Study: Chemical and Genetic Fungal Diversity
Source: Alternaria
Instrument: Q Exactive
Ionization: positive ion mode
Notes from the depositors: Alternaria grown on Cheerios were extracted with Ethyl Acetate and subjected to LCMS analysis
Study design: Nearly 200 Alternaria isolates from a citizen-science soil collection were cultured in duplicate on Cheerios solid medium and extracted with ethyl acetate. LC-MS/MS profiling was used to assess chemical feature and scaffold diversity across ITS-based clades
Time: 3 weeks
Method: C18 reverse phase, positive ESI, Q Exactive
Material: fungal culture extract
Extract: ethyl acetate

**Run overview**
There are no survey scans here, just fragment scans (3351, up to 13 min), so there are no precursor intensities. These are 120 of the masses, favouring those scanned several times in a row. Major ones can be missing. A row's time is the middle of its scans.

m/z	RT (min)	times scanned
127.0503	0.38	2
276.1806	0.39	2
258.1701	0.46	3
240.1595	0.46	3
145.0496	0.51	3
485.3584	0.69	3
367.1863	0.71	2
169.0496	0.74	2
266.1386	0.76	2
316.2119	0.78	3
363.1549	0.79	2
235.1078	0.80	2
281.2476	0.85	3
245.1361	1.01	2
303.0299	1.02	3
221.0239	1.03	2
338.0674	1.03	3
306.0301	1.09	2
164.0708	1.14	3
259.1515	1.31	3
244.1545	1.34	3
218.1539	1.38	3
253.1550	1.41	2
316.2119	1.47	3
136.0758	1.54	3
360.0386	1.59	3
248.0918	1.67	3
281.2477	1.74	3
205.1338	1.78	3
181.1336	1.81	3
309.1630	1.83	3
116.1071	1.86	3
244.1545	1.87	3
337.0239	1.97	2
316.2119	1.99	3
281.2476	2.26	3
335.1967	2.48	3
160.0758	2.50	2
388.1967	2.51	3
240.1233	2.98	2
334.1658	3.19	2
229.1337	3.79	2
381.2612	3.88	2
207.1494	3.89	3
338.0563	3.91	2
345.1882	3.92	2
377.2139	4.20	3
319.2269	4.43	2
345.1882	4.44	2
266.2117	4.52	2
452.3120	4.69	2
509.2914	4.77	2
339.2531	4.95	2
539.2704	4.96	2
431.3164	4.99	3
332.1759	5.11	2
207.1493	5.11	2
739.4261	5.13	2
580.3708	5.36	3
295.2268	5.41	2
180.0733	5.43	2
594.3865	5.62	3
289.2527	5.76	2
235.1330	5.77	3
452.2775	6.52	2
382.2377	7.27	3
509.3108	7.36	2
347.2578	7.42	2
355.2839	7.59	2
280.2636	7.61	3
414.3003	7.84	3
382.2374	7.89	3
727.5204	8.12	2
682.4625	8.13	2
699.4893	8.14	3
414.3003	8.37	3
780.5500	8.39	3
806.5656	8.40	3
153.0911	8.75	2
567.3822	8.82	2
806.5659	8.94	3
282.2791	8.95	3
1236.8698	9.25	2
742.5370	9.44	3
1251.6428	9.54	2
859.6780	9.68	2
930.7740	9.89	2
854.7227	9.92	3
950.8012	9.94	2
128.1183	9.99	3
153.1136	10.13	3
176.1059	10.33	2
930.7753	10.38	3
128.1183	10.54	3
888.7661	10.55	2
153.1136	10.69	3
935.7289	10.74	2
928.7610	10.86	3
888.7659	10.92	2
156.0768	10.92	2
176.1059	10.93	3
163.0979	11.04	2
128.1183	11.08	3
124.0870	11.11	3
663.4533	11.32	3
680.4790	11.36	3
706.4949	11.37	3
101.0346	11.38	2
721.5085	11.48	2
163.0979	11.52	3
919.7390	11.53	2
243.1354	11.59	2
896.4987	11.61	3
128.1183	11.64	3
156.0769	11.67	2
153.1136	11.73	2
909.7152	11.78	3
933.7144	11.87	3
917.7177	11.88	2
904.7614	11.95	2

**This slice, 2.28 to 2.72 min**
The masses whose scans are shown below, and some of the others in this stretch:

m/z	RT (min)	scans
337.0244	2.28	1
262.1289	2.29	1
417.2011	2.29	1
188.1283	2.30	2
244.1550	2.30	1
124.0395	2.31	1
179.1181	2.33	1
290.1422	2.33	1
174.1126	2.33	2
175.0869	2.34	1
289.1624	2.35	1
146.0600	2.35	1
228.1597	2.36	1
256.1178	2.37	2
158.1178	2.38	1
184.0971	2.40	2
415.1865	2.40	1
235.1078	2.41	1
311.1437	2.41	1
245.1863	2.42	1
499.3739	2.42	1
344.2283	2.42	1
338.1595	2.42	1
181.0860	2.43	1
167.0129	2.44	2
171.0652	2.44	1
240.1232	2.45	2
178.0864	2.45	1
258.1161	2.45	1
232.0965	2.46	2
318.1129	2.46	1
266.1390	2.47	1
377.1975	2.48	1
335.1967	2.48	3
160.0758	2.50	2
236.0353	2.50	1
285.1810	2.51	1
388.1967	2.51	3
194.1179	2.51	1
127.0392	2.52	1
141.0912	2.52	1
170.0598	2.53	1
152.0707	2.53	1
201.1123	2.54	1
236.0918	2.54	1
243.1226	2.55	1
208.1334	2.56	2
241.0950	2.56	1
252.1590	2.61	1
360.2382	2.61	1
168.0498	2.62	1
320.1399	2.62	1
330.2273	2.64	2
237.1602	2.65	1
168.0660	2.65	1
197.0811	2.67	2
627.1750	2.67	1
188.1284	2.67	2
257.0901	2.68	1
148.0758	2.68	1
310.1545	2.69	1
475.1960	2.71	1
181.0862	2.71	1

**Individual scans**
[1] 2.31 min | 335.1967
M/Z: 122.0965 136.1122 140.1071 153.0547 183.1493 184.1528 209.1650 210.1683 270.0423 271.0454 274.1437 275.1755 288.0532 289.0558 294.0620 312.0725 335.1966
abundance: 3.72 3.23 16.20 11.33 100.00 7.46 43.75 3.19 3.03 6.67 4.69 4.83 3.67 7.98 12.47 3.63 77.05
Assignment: Ion C18H27N2O4+, likely [M+H]+ of C18H26N2O4; structure open. Confidence 0.86.
Fragment ions:
- 335.1966: C18H27N2O4+ (precursor)
- 275.1755: C16H23N2O2+ (C2H4O2 lost)
- 274.1437: C16H20NO3+ (C2H7NO lost)
- 209.1650: C12H21N2O+
- 183.1493: C10H19N2O+
- 153.0547: C8H9O3+
- 140.1071: C8H14NO+

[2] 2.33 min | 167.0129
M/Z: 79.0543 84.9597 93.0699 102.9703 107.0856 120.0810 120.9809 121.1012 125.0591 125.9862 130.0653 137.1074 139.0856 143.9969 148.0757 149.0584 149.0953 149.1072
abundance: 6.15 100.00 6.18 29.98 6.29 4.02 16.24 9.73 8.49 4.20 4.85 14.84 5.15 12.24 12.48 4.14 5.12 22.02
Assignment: Reads as inorganic or metal-containing ion. A better scan would help confirm this. Confidence 0.78.

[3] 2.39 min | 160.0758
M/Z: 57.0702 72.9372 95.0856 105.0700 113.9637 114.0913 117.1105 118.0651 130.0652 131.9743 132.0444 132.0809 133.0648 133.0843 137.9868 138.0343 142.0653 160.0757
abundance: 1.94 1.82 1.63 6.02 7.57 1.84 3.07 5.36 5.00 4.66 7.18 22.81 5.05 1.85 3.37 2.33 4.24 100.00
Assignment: Ion formula C10H10NO+; adduct and structure open. Confidence 1.00.
Fragment ions:
- 160.0757: C10H10NO+ (precursor)
- 142.0653: C10H8N+ (H2O lost)
- 133.0648: C9H9O+ (HCN lost)
- 132.0809: C9H10N+ (CO lost)
- 132.0444: C8H6NO+ (C2H4 lost)
- 130.0652: C9H8N+ (CH2O lost)
- 118.0651: C8H8N+ (C2H2O lost)
- 105.0700: C8H9+ (C2HNO lost)

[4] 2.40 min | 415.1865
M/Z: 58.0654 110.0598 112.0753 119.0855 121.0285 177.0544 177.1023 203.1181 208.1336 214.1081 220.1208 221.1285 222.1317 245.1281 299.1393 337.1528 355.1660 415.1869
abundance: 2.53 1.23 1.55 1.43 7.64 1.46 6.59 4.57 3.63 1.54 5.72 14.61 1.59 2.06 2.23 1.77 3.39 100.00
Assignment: Best ion formula, uncertain: C22H27N2O6+. Confidence 0.65.
Fragment ions:
- 415.1869: C22H27N2O6+ (precursor)
- 355.1660: C20H23N2O4+ (C2H4O2 lost)
- 337.1528: C17H23NO6+•
- 299.1393: C17H19N2O3+
- 245.1281: C14H17N2O2+
- 221.1285: C12H17N2O2+
- 220.1208: C12H16N2O2+•
- 214.1081: C10H16NO4+
- 208.1336: C12H18NO2+
- 203.1181: C12H15N2O+
- 177.1023: C10H13N2O+
- 177.0544: C10H9O3+
- 121.0285: C7H5O2+
- 119.0855: C9H11+
- 112.0753: C6H10NO+
- 110.0598: C6H8NO+
- 58.0654: C3H8N+

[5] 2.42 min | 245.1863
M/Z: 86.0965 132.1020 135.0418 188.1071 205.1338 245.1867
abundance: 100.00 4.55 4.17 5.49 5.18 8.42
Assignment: Neutral formula C12H24N2O3 ([M+H]+); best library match Leucylleucine, SMILES CC(C)CC(N)C(=O)NC(CC(C)C)C(=O)O. The spectrum does not separate it from H-Leu-Ile-OH (CCC(C)C(NC(=O)C(N)CC(C)C)C(=O)O). (Organic acids and derivatives > Carboxylic acids and derivatives).
Fragment ions:
- 245.1867: C12H25N2O3+ (precursor)
- 132.1020: C6H14NO2+
- 86.0965: C5H12N+

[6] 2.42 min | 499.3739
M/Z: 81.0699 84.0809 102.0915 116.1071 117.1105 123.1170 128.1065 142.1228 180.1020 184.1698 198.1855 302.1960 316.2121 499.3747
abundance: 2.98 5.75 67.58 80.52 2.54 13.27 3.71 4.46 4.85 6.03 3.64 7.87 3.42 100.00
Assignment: Ion C27H51N2O6+, likely [M+H]+ of C27H50N2O6; structure open. Confidence 0.97.
Fragment ions:
- 499.3747: C27H51N2O6+ (precursor)
- 316.2121: C16H30NO5+
- 302.1960: C15H28NO5+
- 198.1855: C12H24NO+
- 184.1698: C11H22NO+
- 180.1020: C10H14NO2+
- 142.1228: C8H16NO+
- 128.1065: C7H14NO+
- 123.1170: C9H15+
- 116.1071: C6H14NO+
- 102.0915: C5H12NO+
- 84.0809: C5H10N+

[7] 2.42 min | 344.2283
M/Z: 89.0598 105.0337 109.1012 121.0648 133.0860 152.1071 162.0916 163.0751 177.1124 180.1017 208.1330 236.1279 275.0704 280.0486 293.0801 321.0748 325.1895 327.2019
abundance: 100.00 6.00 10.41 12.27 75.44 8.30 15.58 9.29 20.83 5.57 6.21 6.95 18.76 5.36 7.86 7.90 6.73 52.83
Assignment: [M+NH4]+ of C14H30O8: heptaethylene glycol, OCCOCCOCCOCCOCCOCCOCCO. Confidence 0.90. Likely class: Organooxygen compounds.
Chance of each structure for C14H30O8 [M+NH4]+:
- heptaethylene glycol, OCCOCCOCCOCCOCCOCCOCCO: 90%
- not listed: 10%
Fragment ions:
- 327.2019: C14H31O8+ (NH3 lost)
- 180.1017: C10H14NO2+
- 177.1124: C8H17O4+
- 163.0751: C10H11O2+
- 162.0916: C10H12NO+
- 152.1071: C9H14NO+
- 133.0860: C6H13O3+
- 121.0648: C8H9O+
- 109.1012: C8H13+
- 105.0337: C7H5O+
- 89.0598: C4H9O2+

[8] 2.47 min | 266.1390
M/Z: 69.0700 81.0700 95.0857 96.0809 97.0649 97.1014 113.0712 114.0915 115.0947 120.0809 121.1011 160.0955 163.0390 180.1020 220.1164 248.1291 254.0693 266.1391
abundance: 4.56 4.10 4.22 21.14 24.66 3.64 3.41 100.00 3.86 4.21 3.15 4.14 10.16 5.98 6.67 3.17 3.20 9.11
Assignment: Best ion formula, uncertain: C14H20NO4+. Confidence 0.80.
Fragment ions:
- 266.1391: C14H20NO4+ (precursor)
- 180.1020: C10H14NO2+ (C4H6O2 lost)
- 163.0390: C9H7O3+
- 120.0809: C8H10N+
- 114.0915: C6H12NO+
- 97.0649: C6H9O+
- 96.0809: C6H10N+
- 95.0857: C7H11+
- 81.0700: C6H9+
- 69.0700: C5H9+

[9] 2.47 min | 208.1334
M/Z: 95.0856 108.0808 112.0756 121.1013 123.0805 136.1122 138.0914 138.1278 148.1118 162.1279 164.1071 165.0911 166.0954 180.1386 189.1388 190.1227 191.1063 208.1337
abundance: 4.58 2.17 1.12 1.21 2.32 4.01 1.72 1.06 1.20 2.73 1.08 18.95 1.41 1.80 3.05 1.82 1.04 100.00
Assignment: Ion formula C12H18NO2+; adduct and structure open. Confidence 0.98.
Fragment ions:
- 208.1337: C12H18NO2+ (precursor)
- 191.1063: C12H15O2+ (NH3 lost)
- 190.1227: C12H16NO+ (H2O lost)
- 180.1386: C11H18NO+ (CO lost)
- 165.0911: C10H13O2+ (C2H5N lost)
- 164.1071: C10H14NO+ (C2H4O lost)
- 162.1279: C11H16N+ (CH2O2 lost)
- 148.1118: C10H14N+ (C2H4O2 lost)
- 138.1278: C9H16N+ (C3H2O2 lost)
- 138.0914: C8H12NO+ (C4H6O lost)
- 136.1122: C9H14N+ (C3H4O2 lost)
- 123.0805: C8H11O+ (C4H7NO lost)
- 121.1013: C9H13+ (C3H5NO2 lost)
- 112.0756: C6H10NO+ (C6H8O lost)
- 108.0808: C7H10N+
- 95.0856: C7H11+

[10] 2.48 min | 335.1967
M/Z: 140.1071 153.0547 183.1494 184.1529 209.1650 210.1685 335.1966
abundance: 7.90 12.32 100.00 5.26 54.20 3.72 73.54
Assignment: Ion C18H27N2O4+, likely [M+H]+ of C18H26N2O4; structure open. Confidence 0.87.
Fragment ions:
- 335.1966: C18H27N2O4+ (precursor)
- 209.1650: C12H21N2O+
- 183.1494: C10H19N2O+
- 153.0547: C8H9O3+
- 140.1071: C8H14NO+

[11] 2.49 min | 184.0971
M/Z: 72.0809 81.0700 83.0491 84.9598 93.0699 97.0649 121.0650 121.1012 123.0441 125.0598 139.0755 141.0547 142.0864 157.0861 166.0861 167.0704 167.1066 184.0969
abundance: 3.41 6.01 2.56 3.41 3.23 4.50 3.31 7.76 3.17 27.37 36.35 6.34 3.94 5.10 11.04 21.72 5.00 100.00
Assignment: Ion formula C9H14NO3+; adduct and structure open. Confidence 1.00.
Fragment ions:
- 184.0969: C9H14NO3+ (precursor)
- 167.0704: C9H11O3+ (NH3 lost)
- 166.0861: C9H12NO2+ (H2O lost)
- 157.0861: C8H13O3+ (HCN lost)
- 142.0864: C7H12NO2+ (C2H2O lost)
- 141.0547: C7H9O3+ (C2H5N lost)
- 139.0755: C8H11O2+ (CH3NO lost)
- 125.0598: C7H9O2+ (C2H5NO lost)
- 123.0441: C7H7O2+ (C2H7NO lost)
- 121.0650: C8H9O+ (CH5NO2 lost)
- 97.0649: C6H9O+ (C3H5NO2 lost)
- 93.0699: C7H9+ (C2H5NO3 lost)
- 83.0491: C5H7O+
- 81.0700: C6H9+
- 72.0809: C4H10N+

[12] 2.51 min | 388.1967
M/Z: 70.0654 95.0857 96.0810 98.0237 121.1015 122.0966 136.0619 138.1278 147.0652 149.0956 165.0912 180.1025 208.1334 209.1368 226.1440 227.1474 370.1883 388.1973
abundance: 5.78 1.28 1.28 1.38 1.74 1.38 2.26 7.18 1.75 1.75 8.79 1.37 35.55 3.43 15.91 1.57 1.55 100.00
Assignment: Ion formula C18H30NO8+; adduct and structure open. Confidence 0.95.
Fragment ions:
- 388.1973: C18H30NO8+ (precursor)
- 226.1440: C12H20NO3+
- 208.1334: C12H18NO2+
- 165.0912: C10H13O2+
- 149.0956: C10H13O+
- 147.0652: C6H11O4+
- 138.1278: C9H16N+
- 121.1015: C9H13+
- 70.0654: C4H8N+

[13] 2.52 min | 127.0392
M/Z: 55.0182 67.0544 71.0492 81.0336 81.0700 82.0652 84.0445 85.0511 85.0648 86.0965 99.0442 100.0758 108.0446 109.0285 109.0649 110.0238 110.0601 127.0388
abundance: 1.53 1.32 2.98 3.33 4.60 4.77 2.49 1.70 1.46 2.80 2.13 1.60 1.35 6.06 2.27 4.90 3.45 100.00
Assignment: Neutral losses: H2O to 109.0285, CO to 99.0442, CH2O2 to 81.0336. By mass alone: 109.0285 C6H5O2+, 99.0442 C5H7O2+, 81.0336 C5H5O+, 71.0492 C4H7O+, 67.0544 C5H7+, 55.0182 C3H3O+.

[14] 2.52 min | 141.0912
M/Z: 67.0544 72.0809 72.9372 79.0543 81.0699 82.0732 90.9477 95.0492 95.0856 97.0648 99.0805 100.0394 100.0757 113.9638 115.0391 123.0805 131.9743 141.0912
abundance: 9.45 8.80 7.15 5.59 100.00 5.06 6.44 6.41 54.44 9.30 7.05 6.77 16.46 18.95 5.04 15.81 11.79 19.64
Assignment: Ion formula C8H13O2+; adduct and structure open. Confidence 1.00.
Fragment ions:
- 141.0912: C8H13O2+ (precursor)
- 123.0805: C8H11O+ (H2O lost)
- 99.0805: C6H11O+ (C2H2O lost)
- 97.0648: C6H9O+ (C2H4O lost)
- 95.0856: C7H11+ (CH2O2 lost)
- 95.0492: C6H7O+ (C2H6O lost)
- 81.0699: C6H9+ (C2H4O2 lost)
- 79.0543: C6H7+ (C2H6O2 lost)
- 67.0544: C5H7+ (C3H6O2 lost)

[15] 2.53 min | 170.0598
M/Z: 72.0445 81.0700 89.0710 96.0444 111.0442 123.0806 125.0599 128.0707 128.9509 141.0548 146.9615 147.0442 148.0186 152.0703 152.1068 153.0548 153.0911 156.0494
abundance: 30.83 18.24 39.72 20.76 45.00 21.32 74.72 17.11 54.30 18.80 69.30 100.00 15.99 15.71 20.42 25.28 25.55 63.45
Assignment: Best ion formula, uncertain: C11H8NO+. Possibly formed in the source.

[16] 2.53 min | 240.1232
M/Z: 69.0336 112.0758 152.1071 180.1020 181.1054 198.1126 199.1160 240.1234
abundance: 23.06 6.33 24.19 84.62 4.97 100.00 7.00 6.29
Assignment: Ion formula C12H18NO4+; adduct and structure open. Confidence 1.00.
Fragment ions:
- 240.1234: C12H18NO4+ (precursor)
- 198.1126: C10H16NO3+ (C2H2O lost)
- 180.1020: C10H14NO2+ (C2H4O2 lost)
- 152.1071: C9H14NO+ (C3H4O3 lost)
- 112.0758: C6H10NO+
- 69.0336: C4H5O+

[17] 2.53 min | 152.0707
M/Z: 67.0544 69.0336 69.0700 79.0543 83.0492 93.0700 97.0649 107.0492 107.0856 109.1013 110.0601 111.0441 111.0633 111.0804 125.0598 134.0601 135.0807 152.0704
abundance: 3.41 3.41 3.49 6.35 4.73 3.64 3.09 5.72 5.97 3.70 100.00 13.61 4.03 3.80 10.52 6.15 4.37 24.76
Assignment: C8H9NO2, [M+H]+: Acetaminophen or an isomer (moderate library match). CC(=O)Nc1ccc(O)cc1 Ambiguous: 2-Acetamidophenol (CC(=O)Nc1ccccc1O) fits too. Class: Benzenoids > Phenols.
Fragment ions:
- 152.0704: C8H10NO2+ (precursor)
- 134.0601: C8H8NO+ (H2O lost)
- 111.0441: C6H7O2+ (C2H3N lost)
- 110.0601: C6H8NO+ (C2H2O lost)

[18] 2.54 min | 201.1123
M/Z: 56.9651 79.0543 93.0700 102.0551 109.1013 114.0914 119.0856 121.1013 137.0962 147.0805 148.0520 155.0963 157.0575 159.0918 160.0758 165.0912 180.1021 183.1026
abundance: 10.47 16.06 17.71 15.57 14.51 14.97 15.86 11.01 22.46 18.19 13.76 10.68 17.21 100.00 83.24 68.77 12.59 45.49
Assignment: Ion formula C10H17O4+; adduct and structure open.

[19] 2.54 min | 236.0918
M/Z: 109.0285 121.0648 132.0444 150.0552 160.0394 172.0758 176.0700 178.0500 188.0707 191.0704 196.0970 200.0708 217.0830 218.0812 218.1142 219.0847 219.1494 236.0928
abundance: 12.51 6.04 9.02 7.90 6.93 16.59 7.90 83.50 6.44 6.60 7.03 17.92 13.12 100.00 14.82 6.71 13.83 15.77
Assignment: Ion C12H14NO4+, likely [M+H]+ of C12H13NO4; structure open. Confidence 0.88.
Fragment ions:
- 236.0928: C12H14NO4+ (precursor)
- 218.0812: C12H12NO3+ (H2O lost)
- 200.0708: C12H10NO2+ (2 H2O lost)
- 191.0704: C11H11O3+ (CH3NO lost)
- 188.0707: C11H10NO2+ (CH4O2 lost)
- 178.0500: C9H8NO3+ (C3H6O lost)
- 176.0700: C10H10NO2+ (C2H4O2 lost)
- 172.0758: C11H10NO+ (CH2O2 + H2O lost)
- 160.0394: C9H6NO2+ (C3H8O2 lost)
- 150.0552: C8H8NO2+ (C4H6O2 lost)
- 132.0444: C8H6NO+
- 121.0648: C8H9O+
- 109.0285: C6H5O2+

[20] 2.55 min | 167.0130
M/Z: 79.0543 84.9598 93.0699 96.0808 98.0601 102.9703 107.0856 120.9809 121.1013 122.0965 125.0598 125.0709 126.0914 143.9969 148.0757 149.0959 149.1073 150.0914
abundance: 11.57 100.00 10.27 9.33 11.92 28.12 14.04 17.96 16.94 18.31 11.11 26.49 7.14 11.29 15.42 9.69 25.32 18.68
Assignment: Reads as inorganic or metal-containing ion. A better scan would help confirm this. Confidence 0.78.

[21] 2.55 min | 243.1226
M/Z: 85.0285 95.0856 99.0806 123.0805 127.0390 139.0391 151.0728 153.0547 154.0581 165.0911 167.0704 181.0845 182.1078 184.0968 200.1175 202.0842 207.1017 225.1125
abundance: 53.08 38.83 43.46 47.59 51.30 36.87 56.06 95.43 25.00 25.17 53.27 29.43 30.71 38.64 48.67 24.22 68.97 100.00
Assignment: Ion C12H19O5+, likely [M+H]+ of C12H18O5; structure open. Confidence 0.98.
Chance of each structure for C12H18O5 [M+H]+:
- Cc1cc(O)c(C(O)CCC(C)(C)O)c(=O)o1 (in silico): 13%
- not listed: 87%
Fragment ions:
- 225.1125: C12H17O4+ (H2O lost)
- 207.1017: C12H15O3+ (2 H2O lost)
- 167.0704: C9H11O3+ (C3H8O2 lost)
- 165.0911: C10H13O2+ (C2H6O3 lost)
- 153.0547: C8H9O3+ (C4H10O2 lost)
- 139.0391: C7H7O3+
- 127.0390: C6H7O3+
- 123.0805: C8H11O+
- 99.0806: C6H11O+
- 95.0856: C7H11+
- 85.0285: C4H5O2+

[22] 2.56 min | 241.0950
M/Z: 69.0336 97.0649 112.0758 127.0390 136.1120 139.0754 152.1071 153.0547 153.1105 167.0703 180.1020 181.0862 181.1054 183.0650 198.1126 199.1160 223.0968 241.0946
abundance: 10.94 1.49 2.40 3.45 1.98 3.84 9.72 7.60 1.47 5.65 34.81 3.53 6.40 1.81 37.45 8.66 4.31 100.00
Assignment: Ion C12H14N2NaO2+, likely [M+Na]+ of C12H14N2O2; structure open. Confidence 0.77. Likely class: Indoles and derivatives. This ion alone may not settle the call.
Fragment ions:
- 241.0946: C12H14N2NaO2+ (precursor)
- 167.0703: C10H10NNa+•
- 153.0547: C9H8NNa+•
- 139.0754: C8H11O2+
- 136.1120: C9H14N+
- 112.0758: C6H10NO+
- 69.0336: C4H5O+

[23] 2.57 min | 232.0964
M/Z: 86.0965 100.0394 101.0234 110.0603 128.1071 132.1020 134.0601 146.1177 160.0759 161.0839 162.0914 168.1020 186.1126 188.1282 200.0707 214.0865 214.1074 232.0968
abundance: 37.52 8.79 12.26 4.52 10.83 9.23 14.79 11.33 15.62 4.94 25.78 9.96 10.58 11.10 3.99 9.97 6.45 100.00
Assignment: Best ion formula, uncertain: C13H14NO3+.

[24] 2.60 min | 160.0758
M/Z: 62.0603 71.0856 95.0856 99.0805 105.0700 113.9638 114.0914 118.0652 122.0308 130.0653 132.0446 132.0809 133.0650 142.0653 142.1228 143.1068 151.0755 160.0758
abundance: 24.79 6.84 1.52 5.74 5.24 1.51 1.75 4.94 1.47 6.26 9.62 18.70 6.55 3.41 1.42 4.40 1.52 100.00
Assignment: Ion formula C10H10NO+; adduct and structure open. Confidence 0.99.
Fragment ions:
- 160.0758: C10H10NO+ (precursor)
- 142.0653: C10H8N+ (H2O lost)
- 133.0650: C9H9O+ (HCN lost)
- 132.0809: C9H10N+ (CO lost)
- 132.0446: C8H6NO+ (C2H4 lost)
- 130.0653: C9H8N+ (CH2O lost)
- 118.0652: C8H8N+ (C2H2O lost)
- 105.0700: C8H9+ (C2HNO lost)

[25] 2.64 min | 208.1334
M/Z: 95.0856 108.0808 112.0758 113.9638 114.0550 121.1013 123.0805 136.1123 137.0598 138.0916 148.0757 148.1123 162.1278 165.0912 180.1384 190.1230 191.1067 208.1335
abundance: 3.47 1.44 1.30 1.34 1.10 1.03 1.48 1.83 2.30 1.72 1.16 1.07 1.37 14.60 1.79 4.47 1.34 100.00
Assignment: Ion formula C12H18NO2+; adduct and structure open. Confidence 0.98.
Fragment ions:
- 208.1335: C12H18NO2+ (precursor)
- 191.1067: C12H15O2+ (NH3 lost)
- 190.1230: C12H16NO+ (H2O lost)
- 180.1384: C11H18NO+ (CO lost)
- 165.0912: C10H13O2+ (C2H5N lost)
- 162.1278: C11H16N+ (CH2O2 lost)
- 148.1123: C10H14N+ (C2H4O2 lost)
- 148.0757: C9H10NO+ (C3H8O lost)
- 138.0916: C8H12NO+ (C4H6O lost)
- 137.0598: C8H9O2+ (C4H9N lost)
- 136.1123: C9H14N+ (C3H4O2 lost)
- 123.0805: C8H11O+ (C4H7NO lost)
- 121.1013: C9H13+ (C3H5NO2 lost)
- 114.0550: C5H8NO2+ (C7H10 lost)
- 112.0758: C6H10NO+ (C6H8O lost)
- 108.0808: C7H10N+
- 95.0856: C7H11+

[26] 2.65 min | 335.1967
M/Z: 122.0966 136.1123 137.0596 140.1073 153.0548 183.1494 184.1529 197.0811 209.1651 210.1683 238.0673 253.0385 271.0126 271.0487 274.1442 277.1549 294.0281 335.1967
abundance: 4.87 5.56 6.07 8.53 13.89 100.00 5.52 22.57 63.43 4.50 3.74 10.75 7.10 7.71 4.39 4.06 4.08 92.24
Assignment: Ion C18H27N2O4+, likely [M+H]+ of C18H26N2O4; structure open. Confidence 0.82.
Fragment ions:
- 335.1967: C18H27N2O4+ (precursor)
- 277.1549: C15H21N2O3+ (C3H6O lost)
- 274.1442: C16H20NO3+ (C2H7NO lost)
- 209.1651: C12H21N2O+
- 197.0811: C10H13O4+
- 183.1494: C10H19N2O+
- 153.0548: C8H9O3+
- 140.1073: C8H14NO+
- 137.0596: C8H9O2+
- 136.1123: C9H14N+
- 122.0966: C8H12N+

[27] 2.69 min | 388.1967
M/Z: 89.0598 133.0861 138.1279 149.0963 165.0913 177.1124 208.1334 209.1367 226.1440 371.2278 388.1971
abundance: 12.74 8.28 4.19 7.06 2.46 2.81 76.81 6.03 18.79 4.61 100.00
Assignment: Ion C18H30NO8+, likely [M+H]+ of C18H29NO8; structure open. Confidence 0.79.
Fragment ions:
- 388.1971: C18H30NO8+ (precursor)
- 226.1440: C12H20NO3+
- 208.1334: C12H18NO2+
- 149.0963: C10H13O+
- 138.1279: C9H16N+
- 133.0861: C6H13O3+
- 89.0598: C4H9O2+

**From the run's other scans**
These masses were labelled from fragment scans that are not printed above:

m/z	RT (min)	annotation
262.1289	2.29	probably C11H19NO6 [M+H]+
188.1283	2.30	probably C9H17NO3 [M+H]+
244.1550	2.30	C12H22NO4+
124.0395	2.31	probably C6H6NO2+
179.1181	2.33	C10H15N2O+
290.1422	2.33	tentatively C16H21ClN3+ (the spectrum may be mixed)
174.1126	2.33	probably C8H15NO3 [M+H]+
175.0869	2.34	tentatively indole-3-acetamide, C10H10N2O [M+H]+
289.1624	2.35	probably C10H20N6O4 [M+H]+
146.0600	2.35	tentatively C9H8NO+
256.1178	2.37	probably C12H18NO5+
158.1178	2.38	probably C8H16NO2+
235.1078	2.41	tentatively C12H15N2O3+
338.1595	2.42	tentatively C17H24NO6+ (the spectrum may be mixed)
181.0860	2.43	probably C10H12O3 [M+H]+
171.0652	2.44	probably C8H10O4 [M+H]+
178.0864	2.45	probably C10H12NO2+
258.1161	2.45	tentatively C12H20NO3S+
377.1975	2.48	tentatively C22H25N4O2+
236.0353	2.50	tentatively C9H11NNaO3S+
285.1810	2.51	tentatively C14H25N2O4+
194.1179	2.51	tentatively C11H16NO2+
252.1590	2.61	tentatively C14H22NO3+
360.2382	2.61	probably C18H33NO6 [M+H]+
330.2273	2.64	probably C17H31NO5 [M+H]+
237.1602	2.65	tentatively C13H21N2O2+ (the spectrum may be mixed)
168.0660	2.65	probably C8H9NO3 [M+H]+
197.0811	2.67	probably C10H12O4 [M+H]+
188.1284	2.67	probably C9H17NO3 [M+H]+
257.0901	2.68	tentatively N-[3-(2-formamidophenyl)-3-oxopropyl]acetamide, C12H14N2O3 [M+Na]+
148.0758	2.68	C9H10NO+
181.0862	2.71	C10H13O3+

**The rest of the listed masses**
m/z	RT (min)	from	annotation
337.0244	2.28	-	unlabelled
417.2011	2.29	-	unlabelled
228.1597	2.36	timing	probably [M+H-NH3]+ of the molecule that gives 245.1863 (putatively Leucylleucine or an isomer)
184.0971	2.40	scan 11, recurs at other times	C9H14NO3+ (perhaps background, or a peak's tail)
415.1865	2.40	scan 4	tentatively C22H27N2O6+
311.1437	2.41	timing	probably [M+Na]+ of the molecule that gives 289.1624 (C10H20N6O4)
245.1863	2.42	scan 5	putatively Leucylleucine or an isomer, C12H24N2O3 [M+H]+
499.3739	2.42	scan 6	probably C27H50N2O6 [M+H]+
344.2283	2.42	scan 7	heptaethylene glycol, C14H30O8 [M+NH4]+, usually a lab contaminant
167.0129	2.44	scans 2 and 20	probably an inorganic or metal-containing ion
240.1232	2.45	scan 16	C12H18NO4+
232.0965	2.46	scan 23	tentatively C13H14NO3+
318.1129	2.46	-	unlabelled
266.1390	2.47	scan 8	tentatively C14H20NO4+
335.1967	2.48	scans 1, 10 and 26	probably C18H26N2O4 [M+H]+
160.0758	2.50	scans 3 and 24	C10H10NO+
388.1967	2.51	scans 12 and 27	probably C18H29NO8 [M+H]+
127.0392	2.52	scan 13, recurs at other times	unlabelled (perhaps background, or a peak's tail)
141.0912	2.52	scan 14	C8H13O2+
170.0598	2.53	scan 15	tentatively C11H8NO+
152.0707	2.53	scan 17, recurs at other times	tentatively Acetaminophen or an isomer, C8H9NO2 [M+H]+ (perhaps background, or a peak's tail)
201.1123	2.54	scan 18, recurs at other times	probably C10H17O4+ (perhaps background, or a peak's tail)
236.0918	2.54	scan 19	probably C12H13NO4 [M+H]+
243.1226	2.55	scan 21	probably C12H18O5 [M+H]+
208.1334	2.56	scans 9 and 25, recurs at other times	C12H18NO2+ (perhaps background, or a peak's tail)
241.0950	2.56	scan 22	probably C12H14N2O2 [M+Na]+
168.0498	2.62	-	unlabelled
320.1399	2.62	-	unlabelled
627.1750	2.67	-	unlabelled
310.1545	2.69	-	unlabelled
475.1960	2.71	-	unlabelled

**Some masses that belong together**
- At 2.35 min, 2 masses probably come from one molecule, C10H20N6O4: 289.1624 [M+H]+ and 311.1437 [M+Na]+.
- At 2.42 min, 2 masses probably come from one molecule, putatively Leucylleucine or an isomer (C12H24N2O3): 245.1863 [M+H]+ and 228.1597 [M+H-NH3]+.